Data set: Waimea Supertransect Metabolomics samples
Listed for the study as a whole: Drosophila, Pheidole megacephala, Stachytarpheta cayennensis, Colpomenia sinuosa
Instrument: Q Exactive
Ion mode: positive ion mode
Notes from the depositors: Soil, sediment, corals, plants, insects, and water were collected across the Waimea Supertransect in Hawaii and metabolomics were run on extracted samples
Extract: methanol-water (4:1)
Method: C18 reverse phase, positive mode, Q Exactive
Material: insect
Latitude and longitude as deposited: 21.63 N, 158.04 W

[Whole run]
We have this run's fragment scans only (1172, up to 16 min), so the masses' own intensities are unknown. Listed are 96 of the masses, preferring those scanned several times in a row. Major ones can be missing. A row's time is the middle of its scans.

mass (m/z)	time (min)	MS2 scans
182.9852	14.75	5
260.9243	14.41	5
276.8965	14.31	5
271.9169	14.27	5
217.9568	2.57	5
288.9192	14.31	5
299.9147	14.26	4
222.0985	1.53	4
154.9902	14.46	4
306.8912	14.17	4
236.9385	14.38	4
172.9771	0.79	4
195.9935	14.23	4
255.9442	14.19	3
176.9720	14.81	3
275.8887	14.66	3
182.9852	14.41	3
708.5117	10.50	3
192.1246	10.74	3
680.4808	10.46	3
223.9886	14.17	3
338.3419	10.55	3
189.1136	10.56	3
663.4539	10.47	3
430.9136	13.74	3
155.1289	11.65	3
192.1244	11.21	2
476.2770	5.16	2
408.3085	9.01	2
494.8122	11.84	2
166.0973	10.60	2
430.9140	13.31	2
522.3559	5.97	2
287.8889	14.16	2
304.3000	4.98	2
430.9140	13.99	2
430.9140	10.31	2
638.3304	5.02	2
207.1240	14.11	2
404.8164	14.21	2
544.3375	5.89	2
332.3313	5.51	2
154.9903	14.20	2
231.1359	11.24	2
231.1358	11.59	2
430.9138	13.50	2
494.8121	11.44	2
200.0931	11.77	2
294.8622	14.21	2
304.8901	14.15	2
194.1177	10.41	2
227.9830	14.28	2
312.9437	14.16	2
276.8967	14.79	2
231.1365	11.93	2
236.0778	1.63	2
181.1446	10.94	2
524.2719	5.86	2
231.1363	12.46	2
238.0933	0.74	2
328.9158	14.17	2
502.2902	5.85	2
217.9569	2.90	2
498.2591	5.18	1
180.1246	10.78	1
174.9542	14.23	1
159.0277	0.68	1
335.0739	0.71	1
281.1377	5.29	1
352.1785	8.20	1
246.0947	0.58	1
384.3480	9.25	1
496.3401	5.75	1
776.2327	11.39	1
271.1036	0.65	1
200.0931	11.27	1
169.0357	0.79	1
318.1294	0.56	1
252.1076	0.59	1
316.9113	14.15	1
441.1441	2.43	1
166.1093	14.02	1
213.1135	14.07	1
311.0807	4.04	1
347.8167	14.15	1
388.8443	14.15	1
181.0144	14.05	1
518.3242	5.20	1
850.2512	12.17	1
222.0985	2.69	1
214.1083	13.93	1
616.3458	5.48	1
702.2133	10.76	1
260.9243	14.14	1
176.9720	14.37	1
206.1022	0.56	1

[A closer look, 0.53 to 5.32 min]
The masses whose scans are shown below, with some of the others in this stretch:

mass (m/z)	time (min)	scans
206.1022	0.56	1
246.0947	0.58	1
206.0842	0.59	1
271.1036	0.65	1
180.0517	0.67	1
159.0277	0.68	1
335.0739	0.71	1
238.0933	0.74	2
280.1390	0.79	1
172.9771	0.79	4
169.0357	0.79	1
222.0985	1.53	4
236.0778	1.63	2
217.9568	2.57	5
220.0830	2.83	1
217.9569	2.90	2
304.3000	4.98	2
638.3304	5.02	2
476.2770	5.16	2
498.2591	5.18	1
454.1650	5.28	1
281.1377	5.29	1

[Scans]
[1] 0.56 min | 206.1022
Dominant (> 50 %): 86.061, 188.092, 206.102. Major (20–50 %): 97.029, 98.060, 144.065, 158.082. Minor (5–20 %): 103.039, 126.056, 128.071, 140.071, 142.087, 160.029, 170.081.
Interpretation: Tentatively CC(C(O)O)N1CC(O)CC1C(=O)O (C8H15NO5, [M+H]+). Confidence 0.55.
Possible structures for C8H15NO5 [M+H]+ (probability): CC(C(O)O)N1CC(O)CC1C(=O)O (0.55); O=C(O)C1CC(O)CN1CC(O)CO (0.12); something else (0.33)
Annotated peaks: m/z 206.102 C8H16NO5+ precursor; m/z 188.092 C8H14NO4+ (H2O lost); m/z 170.081 C8H12NO3+ (2 H2O lost); m/z 158.082 C7H12NO3+ (CH4O2 lost); m/z 144.065 C6H10NO3+ (C2H6O2 lost); m/z 142.087 C7H12NO2+ (CH2O2 + H2O lost); m/z 140.071 C7H10NO2+; m/z 128.071 C6H10NO2+ (C2H6O3 lost); m/z 126.056 C6H8NO2+; m/z 103.039 C4H7O3+ (C4H9NO2 lost); m/z 98.060 C5H8NO+ (C3H8O4 lost); m/z 97.029 C5H5O2+; m/z 86.061 C4H8NO+ (C4H8O4 lost)

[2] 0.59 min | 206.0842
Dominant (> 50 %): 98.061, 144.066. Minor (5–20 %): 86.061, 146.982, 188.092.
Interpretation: Likely [(3S)-3-acetamido-3-carboxypropyl]-dimethylsulfanium, CC(=O)NC(CC[S+](C)C)C(=O)O (C8H16NO3S, [M]+). Confidence 0.78. Likely class: Carboxylic acids and derivatives.
Possible structures for C8H16NO3S [M]+ (probability): [(3S)-3-acetamido-3-carboxypropyl]-dimethylsulfanium, CC(=O)NC(CC[S+](C)C)C(=O)O (0.78); something else (0.22)
Annotated peaks: m/z 144.066 C6H10NO3+ from *CCC(NC(C)=O)C(=O)O; m/z 98.061 C5H8NO+ (C3H8O2S lost); m/z 86.061 C4H8NO+ (C4H8O2S lost)

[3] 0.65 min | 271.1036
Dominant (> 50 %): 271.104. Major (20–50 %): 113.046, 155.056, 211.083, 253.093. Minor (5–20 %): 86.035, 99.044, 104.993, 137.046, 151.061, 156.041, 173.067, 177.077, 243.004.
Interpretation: Neutral losses: H2O to 253.093, C2H4O2 to 211.083. Small ions: 99.044 C5H7O2+.

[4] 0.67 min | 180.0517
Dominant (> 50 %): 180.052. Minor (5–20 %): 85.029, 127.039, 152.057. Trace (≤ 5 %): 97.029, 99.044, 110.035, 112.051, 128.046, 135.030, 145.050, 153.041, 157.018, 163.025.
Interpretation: Neutral losses: NH3 to 163.025, HCN to 153.041, CO to 152.057, CH3NO to 135.030. Small ions: 135.030 C5H3N4O+, 127.039 C6H7O3+, 112.051 C4H6N3O+, 110.035 C4H4N3O+.

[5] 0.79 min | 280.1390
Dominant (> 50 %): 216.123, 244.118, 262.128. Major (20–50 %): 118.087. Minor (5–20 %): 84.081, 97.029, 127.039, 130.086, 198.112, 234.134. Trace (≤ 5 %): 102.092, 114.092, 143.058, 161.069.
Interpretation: Ion C11H22NO7+, likely [M+H]+ of C11H21NO7; structure open. Confidence 0.98. Likely class: Carboxylic acids and derivatives.
Possible structures for C11H21NO7 [M+H]+ (probability): N-(1-Deoxy-1-fructosyl)valine, CC(C)C(NCC1(O)OC(CO)C(O)C1O)C(=O)O (0.15); CC(C)C(NCC(=O)C(O)C(O)C(O)CO)C(=O)O (0.08); N-(1-deoxy-fructopyranos-1-yl)-valine betaine, CC(C)C(NCC1(O)OCC(O)C(O)C1O)C(=O)O (0.07); something else (0.70)
Annotated peaks: m/z 244.118 C11H18NO5+ (2 H2O lost); m/z 234.134 C10H20NO5+ (CH2O2 lost); m/z 216.123 C10H18NO4+ (CH2O2 + H2O lost); m/z 198.112 C10H16NO3+; m/z 130.086 C6H12NO2+ (C5H10O5 lost); m/z 127.039 C6H7O3+; m/z 118.087 C5H12NO2+ (C6H10O5 lost); m/z 114.092 C6H12NO+ (C5H10O6 lost); m/z 102.092 C5H12NO+ (C6H10O6 lost); m/z 97.029 C5H5O2+; m/z 84.081 C5H10N+ (C6H12O7 lost)

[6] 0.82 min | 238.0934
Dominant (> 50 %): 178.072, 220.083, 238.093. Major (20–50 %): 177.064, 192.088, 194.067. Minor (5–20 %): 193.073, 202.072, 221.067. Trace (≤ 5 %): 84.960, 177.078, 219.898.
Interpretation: Tentatively Biopterin, CC(O)C(O)c1cnc2[nH]c(=N)nc(O)c2n1 (C9H11N5O3, [M+H]+). Confidence 0.63. Likely class: Pteridines and derivatives.
Possible structures for C9H11N5O3 [M+H]+ (probability): Biopterin, CC(O)C(O)c1cnc2[nH]c(=N)nc(O)c2n1 (0.63); 7-[(1R,2S)-1,2-dihydroxypropyl]-2-imino-4aH-pteridin-4-one, CC(O)C(O)C1=NC2=NC(=N)NC(=O)C2N=C1 (0.15); something else (0.22)
Annotated peaks: m/z 238.093 C9H12N5O3+ precursor; m/z 221.067 C9H9N4O3+ (NH3 lost); m/z 220.083 C9H10N5O2+ (H2O lost); m/z 202.072 C9H8N5O+ (2 H2O lost); m/z 194.067 C7H8N5O2+ (C2H4O lost); m/z 193.073 C8H9N4O2+ (CH3NO lost); m/z 192.088 C8H10N5O+ (CH2O2 lost); m/z 178.072 C7H8N5O+ (C2H4O2 lost); m/z 177.064 C7H7N5O+•

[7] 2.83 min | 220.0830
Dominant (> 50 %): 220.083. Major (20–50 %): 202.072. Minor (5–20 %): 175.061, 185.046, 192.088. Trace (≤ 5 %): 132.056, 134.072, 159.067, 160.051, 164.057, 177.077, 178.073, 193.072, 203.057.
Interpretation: [M+H]+ of C9H9N5O2; probably 2-amino-6-propanoyl-3H-pteridin-4-one, CCC(=O)c1cnc2nc(N)[nH]c(=O)c2n1 or a near isomer. Confidence 0.71. Likely class: Pteridines and derivatives.
Possible structures for C9H9N5O2 [M+H]+ (probability): 2-amino-6-propanoyl-3H-pteridin-4-one, CCC(=O)c1cnc2nc(N)[nH]c(=O)c2n1 (0.47); Nc1nc2n[nH]c(CC#CCO)c2c(=O)[nH]1 (0.07); something else (0.46)
Annotated peaks: m/z 220.083 C9H10N5O2+ precursor; m/z 203.057 C9H7N4O2+ (NH3 lost); m/z 202.072 C9H8N5O+ (H2O lost); m/z 193.072 C8H9N4O2+ (HCN lost); m/z 192.088 C8H10N5O+ (CO lost); m/z 185.046 C9H5N4O+ (H2O + NH3 lost); m/z 178.073 C7H8N5O+ (C2H2O lost); m/z 177.077 C8H9N4O+ (HNCO lost); m/z 175.061 C8H7N4O+ (CH3NO lost); m/z 164.057 C6H6N5O+ (C3H4O lost); m/z 160.051 C8H6N3O+ (CH4N2O lost); m/z 159.067 C8H7N4+ (CH3NO2 lost); m/z 134.072 C7H8N3+ (C2H2N2O2 lost); m/z 132.056 C7H6N3+ (C2H4N2O2 lost)

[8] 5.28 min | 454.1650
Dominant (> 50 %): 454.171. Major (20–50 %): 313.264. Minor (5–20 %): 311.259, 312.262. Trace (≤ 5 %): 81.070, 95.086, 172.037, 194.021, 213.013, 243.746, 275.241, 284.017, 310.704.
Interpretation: Small ions: 95.086 C7H11+, 81.070 C6H9+.

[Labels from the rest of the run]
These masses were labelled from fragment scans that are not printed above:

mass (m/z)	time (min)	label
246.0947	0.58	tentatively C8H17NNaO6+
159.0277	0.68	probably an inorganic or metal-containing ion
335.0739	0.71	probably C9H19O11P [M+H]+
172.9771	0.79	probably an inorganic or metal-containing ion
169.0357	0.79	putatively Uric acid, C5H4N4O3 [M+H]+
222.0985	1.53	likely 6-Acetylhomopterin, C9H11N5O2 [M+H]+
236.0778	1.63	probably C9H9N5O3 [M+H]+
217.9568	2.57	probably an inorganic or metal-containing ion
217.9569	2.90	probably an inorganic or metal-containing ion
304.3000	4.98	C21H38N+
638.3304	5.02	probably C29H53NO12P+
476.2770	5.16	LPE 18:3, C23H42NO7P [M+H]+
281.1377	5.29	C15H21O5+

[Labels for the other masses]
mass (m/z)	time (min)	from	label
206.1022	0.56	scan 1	tentatively CC(C(O)O)N1CC(O)CC1C(=O)O, C8H15NO5 [M+H]+
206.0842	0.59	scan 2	likely [(3S)-3-acetamido-3-carboxypropyl]-dimethylsulfanium, C8H16NO3S [M]+
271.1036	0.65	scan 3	unknown
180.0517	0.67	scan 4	unknown
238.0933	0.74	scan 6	tentatively Biopterin, C9H11N5O3 [M+H]+
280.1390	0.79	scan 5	probably C11H21NO7 [M+H]+
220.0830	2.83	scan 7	likely 2-amino-6-propanoyl-3H-pteridin-4-one or an isomer, C9H9N5O2 [M+H]+
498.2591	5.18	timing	probably [M+Na]+ of the molecule that gives 476.2770 (LPE 18:3)
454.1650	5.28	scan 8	unknown

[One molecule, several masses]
- At 5.16 min, 2 masses probably come from one molecule, LPE 18:3 (C23H42NO7P): 476.2770 [M+H]+ and 498.2591 [M+Na]+.